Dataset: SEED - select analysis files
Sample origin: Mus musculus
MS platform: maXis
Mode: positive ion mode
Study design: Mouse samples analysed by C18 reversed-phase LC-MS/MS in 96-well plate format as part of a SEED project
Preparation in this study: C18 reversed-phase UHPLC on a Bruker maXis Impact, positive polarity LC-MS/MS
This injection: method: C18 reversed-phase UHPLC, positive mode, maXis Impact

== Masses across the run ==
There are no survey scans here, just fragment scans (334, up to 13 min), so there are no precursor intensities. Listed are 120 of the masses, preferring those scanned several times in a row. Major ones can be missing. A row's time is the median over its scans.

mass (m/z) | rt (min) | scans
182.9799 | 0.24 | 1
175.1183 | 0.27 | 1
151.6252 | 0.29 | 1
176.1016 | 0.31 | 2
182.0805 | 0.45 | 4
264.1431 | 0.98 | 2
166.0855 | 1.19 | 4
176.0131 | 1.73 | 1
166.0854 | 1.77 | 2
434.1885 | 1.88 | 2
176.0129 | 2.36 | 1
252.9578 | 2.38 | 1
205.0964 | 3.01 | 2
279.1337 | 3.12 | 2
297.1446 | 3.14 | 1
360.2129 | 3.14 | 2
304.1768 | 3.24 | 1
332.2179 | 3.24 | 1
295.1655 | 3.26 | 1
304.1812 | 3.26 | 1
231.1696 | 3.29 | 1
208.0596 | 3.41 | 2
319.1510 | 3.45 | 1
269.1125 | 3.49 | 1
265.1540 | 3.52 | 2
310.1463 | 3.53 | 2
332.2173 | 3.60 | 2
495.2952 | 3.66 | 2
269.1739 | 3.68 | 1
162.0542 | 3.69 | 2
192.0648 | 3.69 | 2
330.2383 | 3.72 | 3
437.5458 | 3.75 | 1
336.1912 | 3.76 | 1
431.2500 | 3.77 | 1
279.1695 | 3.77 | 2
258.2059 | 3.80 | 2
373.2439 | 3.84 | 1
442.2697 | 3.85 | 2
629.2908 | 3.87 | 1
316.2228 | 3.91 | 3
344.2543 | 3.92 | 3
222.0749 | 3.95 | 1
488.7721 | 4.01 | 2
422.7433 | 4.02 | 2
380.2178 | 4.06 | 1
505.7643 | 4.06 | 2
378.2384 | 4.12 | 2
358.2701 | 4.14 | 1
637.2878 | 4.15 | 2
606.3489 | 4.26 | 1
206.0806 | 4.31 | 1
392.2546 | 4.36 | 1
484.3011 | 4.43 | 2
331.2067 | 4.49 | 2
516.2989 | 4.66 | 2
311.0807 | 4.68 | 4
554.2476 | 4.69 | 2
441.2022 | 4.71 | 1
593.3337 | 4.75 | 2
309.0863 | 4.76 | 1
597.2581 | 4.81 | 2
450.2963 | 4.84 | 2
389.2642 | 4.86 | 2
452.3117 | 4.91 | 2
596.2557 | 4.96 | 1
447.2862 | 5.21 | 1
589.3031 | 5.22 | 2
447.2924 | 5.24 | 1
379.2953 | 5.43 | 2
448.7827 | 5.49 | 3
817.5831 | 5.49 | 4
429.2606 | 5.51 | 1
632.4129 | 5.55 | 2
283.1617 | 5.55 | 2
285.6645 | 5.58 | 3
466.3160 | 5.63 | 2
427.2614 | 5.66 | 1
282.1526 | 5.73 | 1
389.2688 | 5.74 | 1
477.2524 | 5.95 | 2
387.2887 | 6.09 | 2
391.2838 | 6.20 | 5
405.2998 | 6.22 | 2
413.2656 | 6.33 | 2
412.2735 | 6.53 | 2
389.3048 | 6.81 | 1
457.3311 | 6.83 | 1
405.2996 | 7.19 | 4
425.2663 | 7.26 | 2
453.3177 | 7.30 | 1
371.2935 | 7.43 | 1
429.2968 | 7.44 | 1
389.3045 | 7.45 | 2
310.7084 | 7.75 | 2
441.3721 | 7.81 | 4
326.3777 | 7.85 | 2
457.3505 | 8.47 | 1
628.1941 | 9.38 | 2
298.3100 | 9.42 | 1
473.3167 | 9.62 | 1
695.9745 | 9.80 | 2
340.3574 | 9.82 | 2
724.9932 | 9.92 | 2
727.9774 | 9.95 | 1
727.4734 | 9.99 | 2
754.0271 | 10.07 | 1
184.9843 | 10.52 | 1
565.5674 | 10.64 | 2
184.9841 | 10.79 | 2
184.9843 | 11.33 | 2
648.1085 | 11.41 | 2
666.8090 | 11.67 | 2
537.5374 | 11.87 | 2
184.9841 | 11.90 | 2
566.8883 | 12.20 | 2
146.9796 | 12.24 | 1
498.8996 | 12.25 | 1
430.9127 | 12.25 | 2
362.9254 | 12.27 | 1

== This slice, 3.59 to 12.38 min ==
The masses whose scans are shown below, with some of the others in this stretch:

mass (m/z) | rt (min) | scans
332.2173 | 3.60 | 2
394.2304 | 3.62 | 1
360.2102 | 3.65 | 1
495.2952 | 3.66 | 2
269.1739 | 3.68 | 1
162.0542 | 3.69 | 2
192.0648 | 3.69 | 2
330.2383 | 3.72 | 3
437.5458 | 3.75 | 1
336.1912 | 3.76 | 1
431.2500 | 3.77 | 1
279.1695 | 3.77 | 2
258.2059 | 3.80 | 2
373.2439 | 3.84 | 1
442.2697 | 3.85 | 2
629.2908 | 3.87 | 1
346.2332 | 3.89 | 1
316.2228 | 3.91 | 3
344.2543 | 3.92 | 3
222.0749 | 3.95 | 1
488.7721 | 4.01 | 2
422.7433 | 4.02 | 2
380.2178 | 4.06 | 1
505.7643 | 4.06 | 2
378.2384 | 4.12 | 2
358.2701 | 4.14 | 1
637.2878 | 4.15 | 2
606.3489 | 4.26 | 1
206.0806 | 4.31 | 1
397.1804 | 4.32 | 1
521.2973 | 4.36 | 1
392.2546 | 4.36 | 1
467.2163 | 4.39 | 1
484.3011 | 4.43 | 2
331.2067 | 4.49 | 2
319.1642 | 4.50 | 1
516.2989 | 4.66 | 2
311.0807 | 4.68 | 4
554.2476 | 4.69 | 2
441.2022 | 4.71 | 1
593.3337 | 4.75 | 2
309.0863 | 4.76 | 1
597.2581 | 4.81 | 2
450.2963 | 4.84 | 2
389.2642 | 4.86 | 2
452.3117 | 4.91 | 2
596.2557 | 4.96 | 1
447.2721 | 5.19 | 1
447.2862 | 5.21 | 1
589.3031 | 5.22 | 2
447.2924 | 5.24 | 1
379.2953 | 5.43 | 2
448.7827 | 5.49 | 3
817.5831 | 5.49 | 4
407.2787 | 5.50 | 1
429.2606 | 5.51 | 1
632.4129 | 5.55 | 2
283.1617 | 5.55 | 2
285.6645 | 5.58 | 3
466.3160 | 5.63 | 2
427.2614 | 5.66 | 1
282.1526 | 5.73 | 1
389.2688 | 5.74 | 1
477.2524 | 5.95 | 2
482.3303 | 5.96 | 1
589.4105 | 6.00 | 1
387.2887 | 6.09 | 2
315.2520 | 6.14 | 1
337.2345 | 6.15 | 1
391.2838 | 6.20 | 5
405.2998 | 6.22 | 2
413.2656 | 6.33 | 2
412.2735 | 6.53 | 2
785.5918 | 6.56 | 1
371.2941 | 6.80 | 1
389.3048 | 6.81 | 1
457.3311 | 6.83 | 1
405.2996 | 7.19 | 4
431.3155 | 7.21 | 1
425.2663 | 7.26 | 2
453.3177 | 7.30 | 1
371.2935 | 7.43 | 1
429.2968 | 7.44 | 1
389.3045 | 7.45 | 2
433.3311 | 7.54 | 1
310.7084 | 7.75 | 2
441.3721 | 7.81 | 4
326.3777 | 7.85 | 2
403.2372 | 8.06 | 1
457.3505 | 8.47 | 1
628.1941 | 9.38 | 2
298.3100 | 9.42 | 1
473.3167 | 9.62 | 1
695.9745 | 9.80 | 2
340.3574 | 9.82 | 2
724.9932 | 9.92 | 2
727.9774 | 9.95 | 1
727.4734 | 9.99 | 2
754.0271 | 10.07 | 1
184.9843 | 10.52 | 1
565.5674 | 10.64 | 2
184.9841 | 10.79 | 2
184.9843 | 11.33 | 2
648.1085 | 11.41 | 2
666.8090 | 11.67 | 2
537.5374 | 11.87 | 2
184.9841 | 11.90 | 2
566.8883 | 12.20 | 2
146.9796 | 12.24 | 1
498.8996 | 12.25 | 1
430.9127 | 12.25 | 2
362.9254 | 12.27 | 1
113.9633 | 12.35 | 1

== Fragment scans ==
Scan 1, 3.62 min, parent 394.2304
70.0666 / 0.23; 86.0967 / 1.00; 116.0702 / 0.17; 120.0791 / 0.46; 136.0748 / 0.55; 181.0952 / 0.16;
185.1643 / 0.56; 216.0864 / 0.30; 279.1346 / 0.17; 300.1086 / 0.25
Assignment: Tentatively Leu-Val-Tyr, CC(C)CC(N)C(=O)NC(C(=O)NC(Cc1ccc(O)cc1)C(=O)O)C(C)C or a related isomer (C20H31N3O5, [M+H]+). Estimated probability 0.51. Likely class: Polypeptides.
Peak assignments: m/z 279.1346 C17H17N3O+• | m/z 216.0864 C9H14NO5+ (loss of C11H18N2) | m/z 185.1643 C10H21N2O+ | m/z 136.0748 C8H10NO+ | m/z 116.0702 C5H10NO2+ | m/z 86.0967 C5H12N+

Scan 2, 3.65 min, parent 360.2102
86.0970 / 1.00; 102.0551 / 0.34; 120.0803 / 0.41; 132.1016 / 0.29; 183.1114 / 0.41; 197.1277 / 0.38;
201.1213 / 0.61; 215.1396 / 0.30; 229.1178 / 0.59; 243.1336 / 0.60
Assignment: Tentatively Ile-Glu-Val, CCC(C)C(N)C(=O)NC(CCC(=O)O)C(=O)NC(C(=O)O)C(C)C or a related isomer (C16H29N3O6, [M+H]+). Estimated probability 0.52.
Possible structures for C16H29N3O6 [M+H]+ (probability): Ile-Glu-Val, CCC(C)C(N)C(=O)NC(CCC(=O)O)C(=O)NC(C(=O)O)C(C)C (0.43) | Leu-Glu-Val, CC(C)CC(N)C(=O)NC(CCC(=O)O)C(=O)NC(C(=O)O)C(C)C (0.09) | not listed (0.48)
Peak assignments: m/z 243.1336 C11H19N2O4+ (loss of C5H11NO2) | m/z 229.1178 C10H17N2O4+ (loss of C6H13NO2) | m/z 215.1396 C13H17N3+• | m/z 197.1277 C10H17N2O2+ (loss of C6H13NO4) | m/z 183.1114 C9H15N2O2+ (loss of C7H15NO4) | m/z 132.1016 C6H14NO2+ | m/z 120.0803 C8H10N+ | m/z 102.0551 C4H8NO2+ | m/z 86.0970 C5H12N+

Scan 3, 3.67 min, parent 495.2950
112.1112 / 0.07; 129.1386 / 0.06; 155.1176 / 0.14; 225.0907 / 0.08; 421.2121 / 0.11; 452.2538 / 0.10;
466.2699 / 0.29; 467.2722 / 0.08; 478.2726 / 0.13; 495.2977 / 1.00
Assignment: Ion C28H39N4O4+, likely [M+H]+ of C28H38N4O4; structure open. Estimated probability 0.74. Likely class: Macrolactams.
Possible structures for C28H38N4O4 [M+H]+ (probability): O=C1CC2NCCCNCCCCN(CCCN1)C(=O)CCc1ccc(O)c(c1)Oc1ccc2cc1 (in silico) (0.17) | not listed (0.83)
Peak assignments: m/z 495.2977 precursor | m/z 466.2699 C27H36N3O4+ (loss of CH3N) | m/z 452.2538 C26H34N3O4+ (loss of C2H5N) | m/z 421.2121 C25H29N2O4+ (loss of C3H10N2) | m/z 225.0907 C15H13O2+ | m/z 155.1176 C8H15N2O+ | m/z 129.1386 C7H17N2+ | m/z 112.1112 C7H14N+

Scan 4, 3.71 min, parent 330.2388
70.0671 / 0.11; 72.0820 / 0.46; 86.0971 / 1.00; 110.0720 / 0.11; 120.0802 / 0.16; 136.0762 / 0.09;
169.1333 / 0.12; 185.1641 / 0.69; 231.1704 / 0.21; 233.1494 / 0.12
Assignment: Composition C16H32N3O4+; not identified further. A better scan would help confirm this.

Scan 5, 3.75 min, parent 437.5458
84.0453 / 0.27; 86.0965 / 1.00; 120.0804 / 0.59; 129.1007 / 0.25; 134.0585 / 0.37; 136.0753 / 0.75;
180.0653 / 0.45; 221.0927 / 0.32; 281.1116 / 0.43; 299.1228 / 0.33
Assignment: Low-mass fragments fit 136.0753 C8H10NO+, 120.0804 C8H10N+, 86.0965 C5H12N+. Commonly read as 136.0753 (tyrosine immonium), 120.0804 (phenylalanine immonium), 86.0965 (leucine or isoleucine immonium), though other structures fit.

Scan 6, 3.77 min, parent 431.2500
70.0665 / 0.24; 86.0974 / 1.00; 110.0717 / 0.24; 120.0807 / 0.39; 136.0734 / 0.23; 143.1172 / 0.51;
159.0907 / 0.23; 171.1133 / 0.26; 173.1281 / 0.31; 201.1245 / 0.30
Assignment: Low-mass fragments fit 159.0907 C10H11N2+, 120.0807 C8H10N+. Commonly read as 159.0907 (tryptophan immonium), 120.0807 (phenylalanine immonium), though other structures fit.

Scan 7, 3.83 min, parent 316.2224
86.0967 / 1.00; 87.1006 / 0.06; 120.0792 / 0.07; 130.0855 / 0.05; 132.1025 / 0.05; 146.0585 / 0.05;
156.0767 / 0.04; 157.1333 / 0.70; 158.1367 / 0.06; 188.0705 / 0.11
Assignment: Ion C15H30N3O4+, likely [M+H]+ of C15H29N3O4; structure open. Estimated probability 0.71.
Peak assignments: m/z 157.1333 C8H17N2O+ (loss of C7H13NO3) | m/z 156.0767 C6H10N3O2+ (loss of C9H20O2) | m/z 146.0585 C9H8NO+ | m/z 130.0855 C6H12NO2+ (loss of C9H18N2O2) | m/z 86.0967 C5H12N+

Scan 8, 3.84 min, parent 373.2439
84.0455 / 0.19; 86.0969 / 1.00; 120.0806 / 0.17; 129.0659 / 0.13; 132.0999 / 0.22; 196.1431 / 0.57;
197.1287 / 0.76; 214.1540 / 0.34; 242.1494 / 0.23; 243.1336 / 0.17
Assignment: Ion C17H33N4O5+, likely [M+H]+ of C17H32N4O5; structure open. Estimated probability 0.96.
Peak assignments: m/z 243.1336 C11H19N2O4+ (loss of C6H14N2O) | m/z 242.1494 C11H20N3O3+ (loss of C6H13NO2) | m/z 214.1540 C10H20N3O2+ (loss of C7H13NO3) | m/z 197.1287 C10H17N2O2+ (loss of C7H16N2O3) | m/z 196.1431 C10H18N3O+ (loss of C7H15NO4) | m/z 129.0659 C5H9N2O2+ | m/z 120.0806 C8H10N+ | m/z 86.0969 C5H12N+

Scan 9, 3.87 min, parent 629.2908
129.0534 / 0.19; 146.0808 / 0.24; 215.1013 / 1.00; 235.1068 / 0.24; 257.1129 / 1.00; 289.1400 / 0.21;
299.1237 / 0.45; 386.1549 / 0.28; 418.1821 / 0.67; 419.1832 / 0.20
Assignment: Low-mass fragments fit 146.0808 C6H12NO3+.

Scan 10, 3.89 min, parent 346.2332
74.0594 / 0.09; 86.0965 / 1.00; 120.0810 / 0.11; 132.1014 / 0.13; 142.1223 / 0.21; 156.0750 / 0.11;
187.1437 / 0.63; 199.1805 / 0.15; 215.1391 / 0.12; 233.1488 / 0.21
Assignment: Tentatively Thr-Leu-Ile, CCC(C)C(NC(=O)C(CC(C)C)NC(=O)C(N)C(C)O)C(=O)O or a related isomer (C16H31N3O5, [M+H]+). Estimated probability 0.52. Likely class: Polypeptides.
Peak assignments: m/z 233.1488 C10H21N2O4+ (loss of C6H11NO) | m/z 215.1391 C10H19N2O3+ (loss of C6H13NO2) | m/z 199.1805 C11H23N2O+ (loss of C5H9NO4) | m/z 187.1437 C9H19N2O2+ (loss of C7H13NO3) | m/z 142.1223 C8H16NO+ | m/z 132.1014 C6H14NO2+ | m/z 120.0810 C8H10N+ | m/z 86.0965 C5H12N+ | m/z 74.0594 C3H8NO+

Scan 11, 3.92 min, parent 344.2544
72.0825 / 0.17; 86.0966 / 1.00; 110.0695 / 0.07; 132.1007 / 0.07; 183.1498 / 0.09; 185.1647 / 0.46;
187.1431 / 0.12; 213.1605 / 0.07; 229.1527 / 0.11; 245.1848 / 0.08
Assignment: Ion C17H34N3O4+, likely [M+H]+ of C17H33N3O4; structure open. Estimated probability 0.94. Likely class: Polypeptides.
Possible structures for C17H33N3O4 [M+H]+ (probability): Val-Ile-Ile, CCC(C)C(NC(=O)C(NC(=O)C(N)C(C)C)C(C)CC)C(=O)O (0.06) | Val-Ile-Leu, CCC(C)C(NC(=O)C(N)C(C)C)C(=O)NC(CC(C)C)C(=O)O (0.04) | Val-Leu-Ile, CCC(C)C(NC(=O)C(CC(C)C)NC(=O)C(N)C(C)C)C(=O)O (0.03) | not listed (0.87)
Peak assignments: m/z 245.1848 C12H25N2O3+ (loss of C5H9NO) | m/z 229.1527 C11H21N2O3+ (loss of C6H13NO) | m/z 187.1431 C9H19N2O2+ (loss of C8H15NO2) | m/z 185.1647 C10H21N2O+ (loss of C7H13NO3) | m/z 132.1007 C6H14NO2+ | m/z 86.0966 C5H12N+

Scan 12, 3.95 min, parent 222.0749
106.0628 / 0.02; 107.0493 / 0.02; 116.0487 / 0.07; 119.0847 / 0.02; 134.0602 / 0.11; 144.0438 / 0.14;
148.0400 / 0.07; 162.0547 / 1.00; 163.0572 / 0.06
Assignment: Ion C11H12NO4+, likely [M+H]+ of C11H11NO4; structure open. Estimated probability 0.99. Likely class: Indoles and derivatives.
Possible structures for C11H11NO4 [M+H]+ (probability): Methyl 5-hydroxyoxindole-3-acetate, COC(=O)CC1C(=O)Nc2ccc(O)cc21 (0.11) | 3,5-dihydroxy-3-(2-oxopropyl)-1H-indol-2-one, CC(=O)CC1(O)C(=O)Nc2ccc(O)cc21 (0.05) | not listed (0.84)
Peak assignments: m/z 162.0547 C9H8NO2+ (loss of C2H4O2) | m/z 144.0438 C9H6NO+ (loss of C2H6O3) | m/z 134.0602 C8H8NO+ (loss of C3H4O3) | m/z 116.0487 C8H6N+ (loss of C3H6O4)

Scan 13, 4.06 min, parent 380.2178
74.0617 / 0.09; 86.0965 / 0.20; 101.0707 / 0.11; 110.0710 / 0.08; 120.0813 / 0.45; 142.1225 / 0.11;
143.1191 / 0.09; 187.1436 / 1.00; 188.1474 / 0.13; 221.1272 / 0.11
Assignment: Ion C19H30N3O5+, likely [M+H]+ of C19H29N3O5; structure open. Estimated probability 0.96. Likely class: Polypeptides.
Possible structures for C19H29N3O5 [M+H]+ (probability): Thr-Ile-Phe, CCC(C)C(NC(=O)C(N)C(C)O)C(=O)NC(Cc1ccccc1)C(=O)O (0.44) | Thr-Leu-Phe, CC(C)CC(NC(=O)C(N)C(C)O)C(=O)NC(Cc1ccccc1)C(=O)O (0.07) | not listed (0.49)
Peak assignments: m/z 221.1272 C12H17N2O2+ (loss of C7H13NO3) | m/z 187.1436 C9H19N2O2+ (loss of C10H11NO3) | m/z 142.1225 C8H16NO+ | m/z 110.0710 C5H8N3+ | m/z 101.0707 C4H9N2O+ | m/z 86.0965 C5H12N+

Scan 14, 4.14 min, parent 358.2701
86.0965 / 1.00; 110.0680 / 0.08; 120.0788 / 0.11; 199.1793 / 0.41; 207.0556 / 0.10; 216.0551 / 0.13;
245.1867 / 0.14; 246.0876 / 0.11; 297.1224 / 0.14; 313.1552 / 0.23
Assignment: Ion C18H36N3O4+, likely [M+H]+ of C18H35N3O4; structure open. Estimated probability 0.95.
Peak assignments: m/z 245.1867 C15H23N3+• | m/z 199.1793 C11H23N2O+ (loss of C7H13NO3) | m/z 86.0965 C5H12N+

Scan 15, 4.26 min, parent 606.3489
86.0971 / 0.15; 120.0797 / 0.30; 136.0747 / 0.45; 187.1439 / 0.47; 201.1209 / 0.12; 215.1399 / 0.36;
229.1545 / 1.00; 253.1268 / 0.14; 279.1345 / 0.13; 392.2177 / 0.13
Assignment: Ion C30H48N5O8+, likely [M+H]+ of C30H47N5O8; structure open. Estimated probability 0.94. Likely class: Polypeptides.
Peak assignments: m/z 279.1345 C17H17N3O+• | m/z 253.1268 C10H21O7+ | m/z 229.1545 C11H21N2O3+ | m/z 215.1399 C13H17N3+• | m/z 187.1439 C9H19N2O2+ | m/z 136.0747 C8H10NO+ | m/z 120.0797 C8H10N+

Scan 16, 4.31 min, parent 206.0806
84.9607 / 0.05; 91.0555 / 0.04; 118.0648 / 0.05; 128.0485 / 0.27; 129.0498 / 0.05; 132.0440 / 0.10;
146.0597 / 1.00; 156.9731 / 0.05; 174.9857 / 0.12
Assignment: [M+H]+ of C11H11NO3; best candidate, uncertain: Methyl oxindole-3-acetate, COC(=O)CC1C(=O)Nc2ccccc21. Estimated probability 0.69. Likely class: Indoles and derivatives.
Possible structures for C11H11NO3 [M+H]+ (probability): Methyl oxindole-3-acetate, COC(=O)CC1C(=O)Nc2ccccc21 (0.69) | 2-(4-oxo-2,3-dihydro-1H-quinolin-2-yl)acetic acid, O=C(O)CC1CC(=O)c2ccccc2N1 (0.04) | not listed (0.27)
Peak assignments: m/z 146.0597 C9H8NO+ (loss of C2H4O2) | m/z 132.0440 C8H6NO+ (loss of C3H6O2) | m/z 128.0485 C9H6N+ (loss of C2H6O3) | m/z 118.0648 C8H8N+ (loss of C3H4O3)

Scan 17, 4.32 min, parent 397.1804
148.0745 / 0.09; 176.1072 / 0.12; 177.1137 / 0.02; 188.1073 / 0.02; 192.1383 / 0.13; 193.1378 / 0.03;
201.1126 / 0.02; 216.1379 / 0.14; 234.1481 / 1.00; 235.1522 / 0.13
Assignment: Ion formula probably C19H29N2O5S+. Estimated probability 0.56.
Peak assignments: m/z 234.1481 C14H20NO2+ (loss of C5H9NO3S) | m/z 216.1379 C14H18NO+ (loss of C5H11NO4S) | m/z 192.1383 C12H18NO+ | m/z 176.1072 C11H14NO+ | m/z 148.0745 C9H10NO+

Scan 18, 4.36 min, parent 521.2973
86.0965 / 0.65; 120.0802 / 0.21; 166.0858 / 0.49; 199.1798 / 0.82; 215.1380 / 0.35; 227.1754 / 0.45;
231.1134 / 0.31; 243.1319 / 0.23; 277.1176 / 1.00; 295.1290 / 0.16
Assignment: Ion C26H41N4O7+, likely [M+H]+ of C26H40N4O7; structure open. Estimated probability 0.98.
Possible structures for C26H40N4O7 [M+H]+ (probability): CCC(C)C(N)C(=O)NC(C(=O)NC(CCC(=O)O)C(=O)NC(Cc1ccccc1)C(=O)O)C(C)CC (in silico) (0.11) | CCC(C)C(N)C(=O)NC(CC(C)C)C(=O)NC(CCC(=O)O)C(=O)NC(Cc1ccccc1)C(=O)O (in silico) (0.04) | CCC(C)C(NC(=O)C(N)CC(C)C)C(=O)NC(CCC(=O)O)C(=O)NC(Cc1ccccc1)C(=O)O (in silico) (0.04) | not listed (0.81)
Peak assignments: m/z 295.1290 C14H19N2O5+ | m/z 277.1176 C14H17N2O4+ | m/z 243.1319 C11H19N2O4+ | m/z 227.1754 C12H23N2O2+ | m/z 215.1380 C10H19N2O3+ | m/z 199.1798 C11H23N2O+ | m/z 166.0858 C9H12NO2+ | m/z 120.0802 C8H10N+ | m/z 86.0965 C5H12N+

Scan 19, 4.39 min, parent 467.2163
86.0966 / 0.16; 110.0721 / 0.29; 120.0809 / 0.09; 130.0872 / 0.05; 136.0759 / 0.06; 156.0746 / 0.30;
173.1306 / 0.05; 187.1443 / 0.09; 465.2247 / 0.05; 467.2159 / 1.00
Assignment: Low-mass fragments fit 136.0759 C8H10NO+, 120.0809 C8H10N+, 86.0966 C5H12N+. Commonly read as 136.0759 (tyrosine immonium), 120.0809 (phenylalanine immonium), 86.0966 (leucine or isoleucine immonium), though other structures fit.

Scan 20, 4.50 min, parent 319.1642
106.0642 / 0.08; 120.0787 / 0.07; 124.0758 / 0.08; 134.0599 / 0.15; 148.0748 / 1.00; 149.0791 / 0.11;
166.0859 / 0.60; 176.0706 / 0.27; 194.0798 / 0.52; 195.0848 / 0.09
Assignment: Ion C17H23N2O4+, likely [M+H]+ of C17H22N2O4; structure open. Estimated probability 0.87.
Peak assignments: m/z 194.0798 C10H12NO3+ (loss of C7H11NO) | m/z 176.0706 C10H10NO2+ (loss of C7H13NO2) | m/z 166.0859 C9H12NO2+ (loss of C8H11NO2) | m/z 148.0748 C9H10NO+ (loss of C8H13NO3) | m/z 134.0599 C8H8NO+ (loss of C9H15NO3) | m/z 124.0758 C7H10NO+ (loss of C10H13NO3) | m/z 106.0642 C7H8N+

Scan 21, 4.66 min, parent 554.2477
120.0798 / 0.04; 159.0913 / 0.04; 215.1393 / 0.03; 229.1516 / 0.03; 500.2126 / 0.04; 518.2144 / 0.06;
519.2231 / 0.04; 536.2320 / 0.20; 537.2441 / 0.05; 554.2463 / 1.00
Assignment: Mass differences fit 3 H2O to 500.2126. Low-mass fragments fit 159.0913 C10H11N2+, 120.0798 C8H10N+. Commonly read as 159.0913 (tryptophan immonium), 120.0798 (phenylalanine immonium), though other structures fit.

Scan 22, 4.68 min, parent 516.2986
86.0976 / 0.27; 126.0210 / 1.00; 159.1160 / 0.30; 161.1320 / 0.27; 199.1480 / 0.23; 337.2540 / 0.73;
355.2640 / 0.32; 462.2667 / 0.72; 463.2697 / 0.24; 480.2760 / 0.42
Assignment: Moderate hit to taurohyocholic acid, CC(CCC(=O)NCCS(=O)(=O)O)C1CCC2C3C(O)C(O)C4CC(O)CCC4(C)C3CCC12C; C26H45NO7S as [M+H]+. The formula is firmer than the structure. (Steroids and steroid derivatives).
Peak assignments: m/z 480.2760 C26H42NO5S+ (loss of 2 H2O) | m/z 462.2667 C26H40NO4S+ (loss of 3 H2O) | m/z 355.2640 C21H39O2S+ (loss of C5H7NO5) | m/z 337.2540 C21H37OS+ (loss of C5H9NO6) | m/z 199.1480 C15H19+ | m/z 161.1320 C12H17+ | m/z 159.1160 C12H15+ | m/z 126.0210 C2H8NO3S+

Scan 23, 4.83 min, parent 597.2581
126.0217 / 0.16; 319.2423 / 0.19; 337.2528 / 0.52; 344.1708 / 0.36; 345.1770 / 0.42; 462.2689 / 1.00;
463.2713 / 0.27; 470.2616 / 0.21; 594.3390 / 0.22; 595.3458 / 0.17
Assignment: Ion formula probably C26H46NO10S2+. What was isolated is the M+1 isotope of that ion. Estimated probability 0.67.

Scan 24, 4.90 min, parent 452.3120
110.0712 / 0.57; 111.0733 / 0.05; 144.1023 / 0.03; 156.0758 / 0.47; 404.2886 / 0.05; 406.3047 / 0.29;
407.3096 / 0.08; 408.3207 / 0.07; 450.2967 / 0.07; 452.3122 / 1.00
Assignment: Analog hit: FA 18:2 amide of histidine | [M+H]+ | delta +34.0055 | +H2O2. That gives C24H41N3O5 ([M+H]+). Likely change: two hydroxyls across a double bond. The scaffold is a hypothesis.
Peak assignments: m/z 452.3122 precursor | m/z 406.3047 C23H40N3O3+ (loss of CH2O2) | m/z 156.0758 C6H10N3O2+ | m/z 110.0712 C5H8N3+

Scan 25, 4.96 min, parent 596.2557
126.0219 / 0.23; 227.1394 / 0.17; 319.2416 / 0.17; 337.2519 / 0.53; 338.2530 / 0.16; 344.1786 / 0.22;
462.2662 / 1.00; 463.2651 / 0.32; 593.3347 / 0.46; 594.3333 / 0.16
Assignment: Tentatively 3-Sulfocholyltaurine, CC(CCC(=O)NCCS(=O)(=O)O)C1CCC2C3C(O)CC4CC(OS(=O)(=O)O)CCC4(C)C3CC(O)C12C or a related isomer (C26H45NO10S2, [M+H]+). Estimated probability 0.52. Likely class: Steroids and steroid derivatives.
Possible structures for C26H45NO10S2 [M+H]+ (probability): 3-Sulfocholyltaurine, CC(CCC(=O)NCCS(=O)(=O)O)C1CCC2C3C(O)CC4CC(OS(=O)(=O)O)CCC4(C)C3CC(O)C12C (0.42) | CC(CCC(=O)NCCS(=O)(=O)O)C1CCC2C3C(OS(=O)(=O)O)CC4CC(O)CCC4(C)C3CC(O)C12C (0.06) | not listed (0.52)
Peak assignments: m/z 337.2519 C24H33O+ | m/z 319.2416 C24H31+ | m/z 126.0219 C2H8NO3S+

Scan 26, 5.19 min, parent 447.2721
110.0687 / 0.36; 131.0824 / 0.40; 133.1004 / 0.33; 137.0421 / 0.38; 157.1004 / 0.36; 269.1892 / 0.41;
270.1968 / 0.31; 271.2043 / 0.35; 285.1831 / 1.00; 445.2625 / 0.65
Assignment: Ion formula probably C24H40NaO6+. A better scan would help confirm this.

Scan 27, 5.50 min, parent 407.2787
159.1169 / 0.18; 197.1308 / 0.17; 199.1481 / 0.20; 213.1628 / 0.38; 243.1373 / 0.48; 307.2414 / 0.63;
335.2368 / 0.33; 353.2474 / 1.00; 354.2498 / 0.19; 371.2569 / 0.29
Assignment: 3-alpha-7-beta-12-keto, C24H38O5, [M+H]+, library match (level 2). SMILES CC(CCC(=O)O)C1CCC2C3C(O)CC4CC(O)CCC4(C)C3CC(=O)C12C. Compound class: Steroids and steroid derivatives.
Peak assignments: m/z 371.2569 C24H35O3+ (loss of 2 H2O) | m/z 353.2474 C24H33O2+ (loss of 3 H2O) | m/z 335.2368 C24H31O+ | m/z 307.2414 C23H31+ | m/z 213.1628 C16H21+ (loss of C8H18O5) | m/z 199.1481 C15H19+ | m/z 197.1308 C15H17+ | m/z 159.1169 C12H15+

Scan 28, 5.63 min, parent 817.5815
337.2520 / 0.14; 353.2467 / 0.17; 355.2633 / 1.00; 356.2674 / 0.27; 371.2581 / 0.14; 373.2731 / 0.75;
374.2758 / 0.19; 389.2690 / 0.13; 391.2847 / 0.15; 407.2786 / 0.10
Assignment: Composition C48H81O10+; not identified further. Estimated probability 1.00. Likely class: Steroids and steroid derivatives.
Peak assignments: m/z 407.2786 C24H39O5+ | m/z 391.2847 C24H39O4+ | m/z 389.2690 C24H37O4+ | m/z 373.2731 C24H37O3+ | m/z 371.2581 C24H35O3+ | m/z 355.2633 C24H35O2+ | m/z 353.2467 C24H33O2+ | m/z 337.2520 C24H33O+

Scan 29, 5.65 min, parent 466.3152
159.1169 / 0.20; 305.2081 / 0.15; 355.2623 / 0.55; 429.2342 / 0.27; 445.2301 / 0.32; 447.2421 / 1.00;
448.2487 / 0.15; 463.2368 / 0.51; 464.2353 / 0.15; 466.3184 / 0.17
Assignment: Ion formula probably C26H44NO6+. Some main peaks are unassigned, so the spectrum may be mixed.

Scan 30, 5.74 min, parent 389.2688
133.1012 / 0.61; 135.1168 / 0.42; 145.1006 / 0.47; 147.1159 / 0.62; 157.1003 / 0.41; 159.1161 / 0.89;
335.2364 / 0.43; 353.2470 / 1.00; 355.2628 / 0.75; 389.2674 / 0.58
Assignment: Composition C24H37O4+; not identified further. Estimated probability 1.00. Likely class: Steroids and steroid derivatives.
Possible structures for C24H36O4 [M+H]+ (probability): 3,7-Diketocholanic acid, CC(CCC(=O)O)C1CCC2C3C(=O)CC4CC(=O)CCC4(C)C3CCC12C (0.07) | 3,6-Diketocholanic acid, CC(CCC(=O)O)C1CCC2C3CC(=O)C4CC(=O)CCC4(C)C3CCC12C (0.04) | not listed (0.89)
Peak assignments: m/z 389.2674 precursor | m/z 353.2470 C24H33O2+ (loss of 2 H2O) | m/z 335.2364 C24H31O+ (loss of 3 H2O) | m/z 159.1161 C12H15+ | m/z 157.1003 C12H13+ | m/z 147.1159 C11H15+ | m/z 145.1006 C11H13+ | m/z 135.1168 C10H15+ | m/z 133.1012 C10H13+

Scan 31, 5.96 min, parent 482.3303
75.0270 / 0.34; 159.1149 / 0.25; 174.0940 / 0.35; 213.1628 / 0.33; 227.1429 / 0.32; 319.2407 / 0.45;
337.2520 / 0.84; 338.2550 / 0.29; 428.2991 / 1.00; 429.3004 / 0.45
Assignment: Composition C27H48NO4S+; not identified further. Estimated probability 0.99. Likely class: Steroids and steroid derivatives.
Peak assignments: m/z 337.2520 C24H33O+ | m/z 319.2407 C24H31+ | m/z 227.1429 C16H19O+ | m/z 213.1628 C16H21+ | m/z 174.0940 C8H16NOS+

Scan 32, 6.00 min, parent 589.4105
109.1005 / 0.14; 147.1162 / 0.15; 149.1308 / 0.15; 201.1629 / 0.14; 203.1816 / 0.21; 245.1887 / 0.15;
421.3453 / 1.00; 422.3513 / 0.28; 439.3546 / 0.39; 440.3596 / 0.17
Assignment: Ion C35H57O7+, likely [M+H]+ of C35H56O7; structure open. Estimated probability 0.76.
Peak assignments: m/z 439.3546 C30H47O2+ (loss of C5H10O5) | m/z 421.3453 C30H45O+ (loss of C5H12O6) | m/z 245.1887 C17H25O+ | m/z 201.1629 C15H21+ | m/z 149.1308 C11H17+ | m/z 147.1162 C11H15+ | m/z 109.1005 C8H13+

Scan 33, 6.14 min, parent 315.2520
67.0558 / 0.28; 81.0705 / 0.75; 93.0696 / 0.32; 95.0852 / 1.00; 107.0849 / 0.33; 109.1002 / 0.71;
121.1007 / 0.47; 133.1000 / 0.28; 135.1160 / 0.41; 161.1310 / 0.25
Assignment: Ion C18H35O4+, likely [M+H]+ of C18H34O4; structure open. Estimated probability 0.89.
Possible structures for C18H34O4 [M+H]+ (probability): 18-hydroxy-(9,10)-epoxy-octadecanoate, O=C(O)CCCCCCCC1OC1CCCCCCCCO (0.11) | not listed (0.89)
Peak assignments: m/z 161.1310 C12H17+ | m/z 135.1160 C10H15+ | m/z 133.1000 C10H13+ | m/z 121.1007 C9H13+ | m/z 109.1002 C8H13+ | m/z 107.0849 C8H11+ | m/z 95.0852 C7H11+ | m/z 93.0696 C7H9+ | m/z 81.0705 C6H9+

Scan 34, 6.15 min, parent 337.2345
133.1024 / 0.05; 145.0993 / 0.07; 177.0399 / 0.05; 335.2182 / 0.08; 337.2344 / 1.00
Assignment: Elutes with scan 33, and together they fit one molecule, C18H34O4, as [M+H]+ there and [M+Na]+ here. The ion is then C18H34NaO4+.

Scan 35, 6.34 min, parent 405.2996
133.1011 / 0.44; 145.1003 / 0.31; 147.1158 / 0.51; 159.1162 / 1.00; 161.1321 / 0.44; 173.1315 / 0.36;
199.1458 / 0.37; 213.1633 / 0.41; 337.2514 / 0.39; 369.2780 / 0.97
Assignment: Composition C25H41O4+; not identified further. Estimated probability 1.00. Likely class: Steroids and steroid derivatives.
Peak assignments: m/z 369.2780 C25H37O2+ (loss of 2 H2O) | m/z 337.2514 C24H33O+ | m/z 213.1633 C16H21+ (loss of C9H20O4) | m/z 173.1315 C13H17+ | m/z 161.1321 C12H17+ | m/z 159.1162 C12H15+ | m/z 147.1158 C11H15+ | m/z 145.1003 C11H13+ | m/z 133.1011 C10H13+

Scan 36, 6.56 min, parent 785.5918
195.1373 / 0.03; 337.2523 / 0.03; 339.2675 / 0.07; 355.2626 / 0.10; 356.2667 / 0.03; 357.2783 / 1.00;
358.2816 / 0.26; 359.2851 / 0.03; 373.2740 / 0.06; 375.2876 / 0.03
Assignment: Composition C48H81O8+; not identified further. Estimated probability 1.00. Likely class: Steroids and steroid derivatives.
Peak assignments: m/z 373.2740 C24H37O3+ | m/z 357.2783 C24H37O2+ | m/z 355.2626 C24H35O2+ | m/z 339.2675 C24H35O+

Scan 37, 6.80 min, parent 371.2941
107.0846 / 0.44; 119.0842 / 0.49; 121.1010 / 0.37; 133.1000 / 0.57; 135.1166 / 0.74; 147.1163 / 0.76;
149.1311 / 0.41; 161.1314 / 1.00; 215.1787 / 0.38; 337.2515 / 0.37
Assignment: Composition C25H39O2+; not identified further. Estimated probability 1.00. Likely class: Steroids and steroid derivatives.
Peak assignments: m/z 337.2515 C24H33O+ | m/z 215.1787 C16H23+ (loss of C9H16O2) | m/z 161.1314 C12H17+ | m/z 149.1311 C11H17+ | m/z 147.1163 C11H15+ | m/z 135.1166 C10H15+ | m/z 133.1000 C10H13+ | m/z 121.1010 C9H13+ | m/z 119.0842 C9H11+ | m/z 107.0846 C8H11+

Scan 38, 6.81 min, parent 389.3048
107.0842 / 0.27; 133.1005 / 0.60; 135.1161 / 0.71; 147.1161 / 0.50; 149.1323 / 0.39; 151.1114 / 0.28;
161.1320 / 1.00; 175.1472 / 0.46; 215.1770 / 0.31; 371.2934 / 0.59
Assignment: Composition C25H41O3+; not identified further. Estimated probability 1.00. Likely class: Steroids and steroid derivatives.
Possible structures for C25H42O4 [M+H-H2O]+ (probability): Methyl Deoxycholate, COC(=O)CCC(C)C1CCC2C3CCC4CC(O)CCC4(C)C3CC(O)C12C (0.23) | COC1CCC2(C)C(CCC3C2CC(O)C2(C)C(C(C)CCC(=O)O)CCC32)C1 (0.03) | not listed (0.74)
Peak assignments: m/z 371.2934 C25H39O2+ (loss of H2O) | m/z 175.1472 C13H19+ | m/z 161.1320 C12H17+ | m/z 151.1114 C10H15O+ | m/z 149.1323 C11H17+ | m/z 147.1161 C11H15+ | m/z 135.1161 C10H15+ | m/z 133.1005 C10H13+ | m/z 107.0842 C8H11+

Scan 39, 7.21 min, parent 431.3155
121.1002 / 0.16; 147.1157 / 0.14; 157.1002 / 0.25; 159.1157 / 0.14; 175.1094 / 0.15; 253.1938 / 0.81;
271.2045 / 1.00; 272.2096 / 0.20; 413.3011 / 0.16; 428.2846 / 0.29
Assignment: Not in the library, but it fragments like diosgenin (CC1CCC2(OC1)OC1CC3C4CC=C5CC(O)CCC5(C)C4CCC3(C)C1C2C) offset by +15.9949 = +O. Ion C27H43O4+, neutral C27H42O4. The formula is firmer than the structure.
Peak assignments: m/z 271.2045 C19H27O+ (loss of C8H16O3) | m/z 253.1938 C19H25+ (loss of C8H18O4) | m/z 159.1157 C12H15+ | m/z 157.1002 C12H13+ | m/z 147.1157 C11H15+ | m/z 121.1002 C9H13+

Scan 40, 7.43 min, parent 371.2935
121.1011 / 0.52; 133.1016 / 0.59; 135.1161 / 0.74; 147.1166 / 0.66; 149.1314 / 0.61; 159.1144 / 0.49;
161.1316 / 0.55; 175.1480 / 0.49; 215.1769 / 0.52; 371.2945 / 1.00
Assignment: Likely Methyl Deoxycholate, COC(=O)CCC(C)C1CCC2C3CCC4CC(O)CCC4(C)C3CC(O)C12C or a close isomer (C25H42O4, [M+H-2H2O]+). Estimated probability 0.83. Likely class: Steroids and steroid derivatives.
Possible structures (probability): Methyl Deoxycholate, COC(=O)CCC(C)C1CCC2C3CCC4CC(O)CCC4(C)C3CC(O)C12C as [M+H-2H2O]+ (0.38) | COC(=O)CCC(C)C1CCC2C3C(O)CC4CC(O)CCC4(C)C3CCC12C as [M+H-2H2O]+ (0.06) | COC(=O)CCC(C)C1CCC2C3CCC4C=CCCC4(C)C3CC(O)C12C as [M+H-H2O]+ (0.05) | COC(=O)CCC(C)C1CCC2C3CCC4CC(O)CCC4(C)C3C(O)CC12C as [M+H-2H2O]+ (0.05) | CC(CCC(=O)O)C1(C)CCC2C3C(O)CC4CC(O)CCC4(C)C3CCC21C as [M+H-2H2O]+ (0.03) | not listed (0.43)
Peak assignments: m/z 371.2945 precursor | m/z 175.1480 C13H19+ (loss of C12H20O2) | m/z 161.1316 C12H17+ | m/z 149.1314 C11H17+ | m/z 147.1166 C11H15+ | m/z 135.1161 C10H15+ | m/z 121.1011 C9H13+

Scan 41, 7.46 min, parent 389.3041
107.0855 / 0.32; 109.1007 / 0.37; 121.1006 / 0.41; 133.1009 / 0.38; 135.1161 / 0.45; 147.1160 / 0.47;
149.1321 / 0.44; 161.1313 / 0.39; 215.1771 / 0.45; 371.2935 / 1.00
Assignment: Comes out with scan 40, and the two masses fit one molecule, C25H42O4, as [M+H-2H2O]+ there and [M+H-H2O]+ here. The ion is then C25H41O3+.
Possible structures for C25H42O4 [M+H-H2O]+ (probability): Methyl Deoxycholate, COC(=O)CCC(C)C1CCC2C3CCC4CC(O)CCC4(C)C3CC(O)C12C (0.23) | COC1CCC2(C)C(CCC3C2CC(O)C2(C)C(C(C)CCC(=O)O)CCC32)C1 (0.03) | not listed (0.74)
Peak assignments: m/z 371.2935 C25H39O2+ (loss of H2O) | m/z 161.1313 C12H17+ | m/z 149.1321 C11H17+ | m/z 147.1160 C11H15+ | m/z 135.1161 C10H15+ | m/z 133.1009 C10H13+ | m/z 121.1006 C9H13+ | m/z 109.1007 C8H13+ | m/z 107.0855 C8H11+

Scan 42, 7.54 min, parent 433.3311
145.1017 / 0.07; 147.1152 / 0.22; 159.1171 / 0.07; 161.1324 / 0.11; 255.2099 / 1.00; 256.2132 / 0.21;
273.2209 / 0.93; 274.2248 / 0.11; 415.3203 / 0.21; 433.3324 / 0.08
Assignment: Composition C27H45O4+; not identified further. Estimated probability 1.00.
Peak assignments: m/z 433.3324 precursor | m/z 415.3203 C27H43O3+ (loss of H2O) | m/z 273.2209 C19H29O+ (loss of C8H16O3) | m/z 255.2099 C19H27+ (loss of C8H18O4) | m/z 161.1324 C12H17+ | m/z 159.1171 C12H15+ | m/z 147.1152 C11H15+

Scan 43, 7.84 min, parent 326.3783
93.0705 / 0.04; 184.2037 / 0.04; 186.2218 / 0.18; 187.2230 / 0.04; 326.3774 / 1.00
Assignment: Composition C22H48N+; not identified further. Estimated probability 1.00. Likely class: Organonitrogen compounds.
Peak assignments: m/z 326.3774 precursor | m/z 186.2218 C12H28N+ (loss of C10H20)

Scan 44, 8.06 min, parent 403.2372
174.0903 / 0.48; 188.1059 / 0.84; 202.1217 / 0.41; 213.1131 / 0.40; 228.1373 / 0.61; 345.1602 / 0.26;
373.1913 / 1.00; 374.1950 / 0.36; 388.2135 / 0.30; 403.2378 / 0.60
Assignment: Candidate ion formulas, none certain: C26H31N2O2+, score 0.69. If right, neutral C26H30N2O2, [M+H]+. If C26H31N2O2+: assigned ions: 373.1913 C24H25N2O2+, 345.1602 C22H21N2O2+, 228.1373 C15H18NO+, 202.1217 C13H16NO+, 188.1059 C12H14NO+, 174.0903 C11H12NO+.

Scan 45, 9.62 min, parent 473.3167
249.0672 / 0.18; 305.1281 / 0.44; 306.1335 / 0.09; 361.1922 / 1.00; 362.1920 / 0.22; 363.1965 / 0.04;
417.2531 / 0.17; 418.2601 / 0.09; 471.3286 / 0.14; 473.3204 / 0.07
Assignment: Ion C29H46O3P+, likely [M+H]+ of C29H45O3P; structure open. Estimated probability 0.94. Likely class: Benzene and substituted derivatives.
Possible structures for C29H45O3P [M+H]+ (probability): CC(C)(C)c1ccc(OP(C)(=O)Oc2ccc(C(C)(C)C)cc2C(C)(C)C)c(C(C)(C)C)c1 (0.25) | bis(2,4-ditert-butylphenyl) methyl phosphite, COP(Oc1ccc(C(C)(C)C)cc1C(C)(C)C)Oc1ccc(C(C)(C)C)cc1C(C)(C)C (0.14) | Cc1cc(C(C)(C)C)c(OP(O)Oc2ccc(C(C)(C)C)cc2C(C)(C)C)c(C(C)(C)C)c1 (0.11) | not listed (0.50)
Peak assignments: m/z 473.3204 precursor | m/z 417.2531 C25H38O3P+ (loss of C4H8) | m/z 361.1922 C21H30O3P+ (loss of C8H16) | m/z 305.1281 C17H22O3P+ (loss of C12H24) | m/z 249.0672 C13H14O3P+

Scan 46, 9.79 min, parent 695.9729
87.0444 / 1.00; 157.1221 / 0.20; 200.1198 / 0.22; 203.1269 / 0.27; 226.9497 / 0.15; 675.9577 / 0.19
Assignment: Low-mass fragments fit 157.1221 C9H17O2+, 87.0444 C4H7O2+.

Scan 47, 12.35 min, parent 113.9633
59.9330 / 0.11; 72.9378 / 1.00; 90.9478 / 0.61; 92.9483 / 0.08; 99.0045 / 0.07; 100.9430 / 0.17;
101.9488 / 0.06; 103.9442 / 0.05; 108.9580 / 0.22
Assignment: Reads as inorganic or metal-containing ion. Estimated probability 0.80.

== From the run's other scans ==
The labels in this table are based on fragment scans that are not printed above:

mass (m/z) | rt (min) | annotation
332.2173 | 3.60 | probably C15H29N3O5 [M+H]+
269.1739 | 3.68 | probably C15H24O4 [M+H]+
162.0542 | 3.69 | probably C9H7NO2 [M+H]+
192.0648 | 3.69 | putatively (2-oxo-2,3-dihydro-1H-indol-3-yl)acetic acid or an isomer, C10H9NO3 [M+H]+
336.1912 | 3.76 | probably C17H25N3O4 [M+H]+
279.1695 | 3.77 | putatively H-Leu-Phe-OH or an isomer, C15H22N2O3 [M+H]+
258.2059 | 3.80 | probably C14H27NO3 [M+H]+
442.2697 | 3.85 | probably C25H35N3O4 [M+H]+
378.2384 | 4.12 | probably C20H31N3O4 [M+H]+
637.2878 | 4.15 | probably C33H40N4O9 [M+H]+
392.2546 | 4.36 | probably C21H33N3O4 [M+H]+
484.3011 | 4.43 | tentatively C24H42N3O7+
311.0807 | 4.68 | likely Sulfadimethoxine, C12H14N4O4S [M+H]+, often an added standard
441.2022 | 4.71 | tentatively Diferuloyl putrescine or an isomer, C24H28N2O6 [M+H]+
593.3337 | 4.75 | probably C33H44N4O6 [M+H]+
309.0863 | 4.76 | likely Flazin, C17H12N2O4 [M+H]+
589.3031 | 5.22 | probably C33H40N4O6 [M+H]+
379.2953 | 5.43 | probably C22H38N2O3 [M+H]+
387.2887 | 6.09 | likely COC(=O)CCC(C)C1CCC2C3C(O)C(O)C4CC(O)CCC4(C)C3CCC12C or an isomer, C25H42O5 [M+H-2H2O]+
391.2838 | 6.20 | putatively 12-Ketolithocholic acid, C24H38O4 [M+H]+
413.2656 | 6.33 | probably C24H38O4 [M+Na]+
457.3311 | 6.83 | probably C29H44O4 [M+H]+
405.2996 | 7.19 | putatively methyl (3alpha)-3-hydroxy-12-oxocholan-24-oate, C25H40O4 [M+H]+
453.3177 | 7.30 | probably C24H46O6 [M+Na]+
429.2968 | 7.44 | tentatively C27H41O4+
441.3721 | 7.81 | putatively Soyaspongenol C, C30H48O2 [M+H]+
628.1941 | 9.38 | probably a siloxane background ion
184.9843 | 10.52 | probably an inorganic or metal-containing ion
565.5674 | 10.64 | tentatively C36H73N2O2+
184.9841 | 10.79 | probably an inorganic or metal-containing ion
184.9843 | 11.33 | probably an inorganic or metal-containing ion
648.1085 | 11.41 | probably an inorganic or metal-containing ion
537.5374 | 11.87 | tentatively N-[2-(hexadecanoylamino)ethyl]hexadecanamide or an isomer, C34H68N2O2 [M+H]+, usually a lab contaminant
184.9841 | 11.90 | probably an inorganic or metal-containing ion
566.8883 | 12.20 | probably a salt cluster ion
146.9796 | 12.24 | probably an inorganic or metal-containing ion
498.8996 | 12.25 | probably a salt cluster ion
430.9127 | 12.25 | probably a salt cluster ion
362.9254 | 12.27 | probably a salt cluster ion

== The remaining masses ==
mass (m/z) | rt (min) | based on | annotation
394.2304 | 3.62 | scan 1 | tentatively Leu-Val-Tyr or an isomer, C20H31N3O5 [M+H]+
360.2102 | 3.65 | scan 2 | tentatively Ile-Glu-Val or an isomer, C16H29N3O6 [M+H]+
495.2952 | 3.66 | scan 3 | probably C28H38N4O4 [M+H]+
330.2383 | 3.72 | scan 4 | probably C16H32N3O4+
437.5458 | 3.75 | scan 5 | unlabelled
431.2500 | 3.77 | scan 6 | unlabelled
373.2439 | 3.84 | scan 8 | probably C17H32N4O5 [M+H]+
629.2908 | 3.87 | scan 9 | unlabelled
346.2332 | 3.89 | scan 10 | tentatively Thr-Leu-Ile or an isomer, C16H31N3O5 [M+H]+
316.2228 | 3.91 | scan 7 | probably C15H29N3O4 [M+H]+
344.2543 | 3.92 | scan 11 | probably C17H33N3O4 [M+H]+
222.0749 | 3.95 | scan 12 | probably C11H11NO4 [M+H]+
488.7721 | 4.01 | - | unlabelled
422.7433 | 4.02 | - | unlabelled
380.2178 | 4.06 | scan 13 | probably C19H29N3O5 [M+H]+
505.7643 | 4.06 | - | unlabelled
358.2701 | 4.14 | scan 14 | probably C18H35N3O4 [M+H]+
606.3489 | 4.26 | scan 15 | probably C30H47N5O8 [M+H]+
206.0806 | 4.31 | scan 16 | tentatively Methyl oxindole-3-acetate, C11H11NO3 [M+H]+
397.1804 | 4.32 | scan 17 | tentatively C19H29N2O5S+
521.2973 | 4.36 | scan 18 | probably C26H40N4O7 [M+H]+
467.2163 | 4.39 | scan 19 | unlabelled
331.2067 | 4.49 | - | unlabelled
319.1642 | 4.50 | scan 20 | probably C17H22N2O4 [M+H]+
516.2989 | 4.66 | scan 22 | tentatively taurohyocholic acid or an isomer, C26H45NO7S [M+H]+
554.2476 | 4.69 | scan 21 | unlabelled
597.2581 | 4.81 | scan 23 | perhaps an isotope peak of C26H46NO10S2+
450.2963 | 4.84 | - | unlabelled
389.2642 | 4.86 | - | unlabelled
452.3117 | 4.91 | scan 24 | probably C24H41N3O5 [M+H]+
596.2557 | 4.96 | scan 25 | tentatively 3-Sulfocholyltaurine or an isomer, C26H45NO10S2 [M+H]+
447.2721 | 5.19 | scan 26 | tentatively C24H40NaO6+
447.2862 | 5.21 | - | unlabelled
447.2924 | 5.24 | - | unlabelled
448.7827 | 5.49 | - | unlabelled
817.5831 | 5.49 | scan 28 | C48H81O10+
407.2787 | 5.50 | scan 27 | putatively 3-alpha-7-beta-12-keto, C24H38O5 [M+H]+
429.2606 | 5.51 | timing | probably [M+Na]+ of the molecule that gives 407.2787 (putatively 3-alpha-7-beta-12-keto)
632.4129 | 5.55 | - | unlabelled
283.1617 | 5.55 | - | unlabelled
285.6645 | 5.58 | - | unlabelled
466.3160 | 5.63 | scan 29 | tentatively C26H44NO6+ (the spectrum may be mixed)
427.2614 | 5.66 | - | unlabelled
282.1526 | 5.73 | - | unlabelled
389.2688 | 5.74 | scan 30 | C24H37O4+
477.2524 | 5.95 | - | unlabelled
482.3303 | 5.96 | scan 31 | C27H48NO4S+
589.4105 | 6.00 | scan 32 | probably C35H56O7 [M+H]+
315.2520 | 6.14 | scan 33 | probably C18H34O4 [M+H]+
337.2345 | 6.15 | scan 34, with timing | probably [M+Na]+ of the molecule that gives 315.2520 (C18H34O4)
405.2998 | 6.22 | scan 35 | C25H41O4+
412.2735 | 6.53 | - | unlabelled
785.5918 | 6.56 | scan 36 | C48H81O8+
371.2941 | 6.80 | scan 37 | C25H39O2+
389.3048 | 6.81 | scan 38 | C25H41O3+
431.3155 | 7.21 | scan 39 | C27H43O4+
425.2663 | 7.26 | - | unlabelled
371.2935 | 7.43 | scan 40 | likely Methyl Deoxycholate or an isomer, C25H42O4 [M+H-2H2O]+
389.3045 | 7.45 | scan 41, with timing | probably [M+H-H2O]+ of the molecule that gives 371.2935 (likely Methyl Deoxycholate or an isomer)
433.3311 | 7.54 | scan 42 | C27H45O4+
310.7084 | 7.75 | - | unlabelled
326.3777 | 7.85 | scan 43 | C22H48N+
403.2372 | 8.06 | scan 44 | unlabelled
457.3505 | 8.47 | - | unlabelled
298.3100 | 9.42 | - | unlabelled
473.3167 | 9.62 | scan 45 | probably C29H45O3P [M+H]+
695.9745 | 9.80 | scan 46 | unlabelled
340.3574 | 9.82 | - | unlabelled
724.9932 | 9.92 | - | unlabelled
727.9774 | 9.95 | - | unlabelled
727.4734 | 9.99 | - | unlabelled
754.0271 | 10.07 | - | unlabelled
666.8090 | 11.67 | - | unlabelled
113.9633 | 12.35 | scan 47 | probably an inorganic or metal-containing ion

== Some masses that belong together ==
- At 5.50 min, 2 masses probably come from one molecule, putatively 3-alpha-7-beta-12-keto (C24H38O5): 407.2787 [M+H]+ and 429.2606 [M+Na]+.
- At 6.14 min, 2 masses probably come from one molecule, C18H34O4: 315.2520 [M+H]+ and 337.2345 [M+Na]+.
- At 7.43 min, 2 masses probably come from one molecule, likely Methyl Deoxycholate or an isomer (C25H42O4): 371.2935 [M+H-2H2O]+ and 389.3045 [M+H-H2O]+.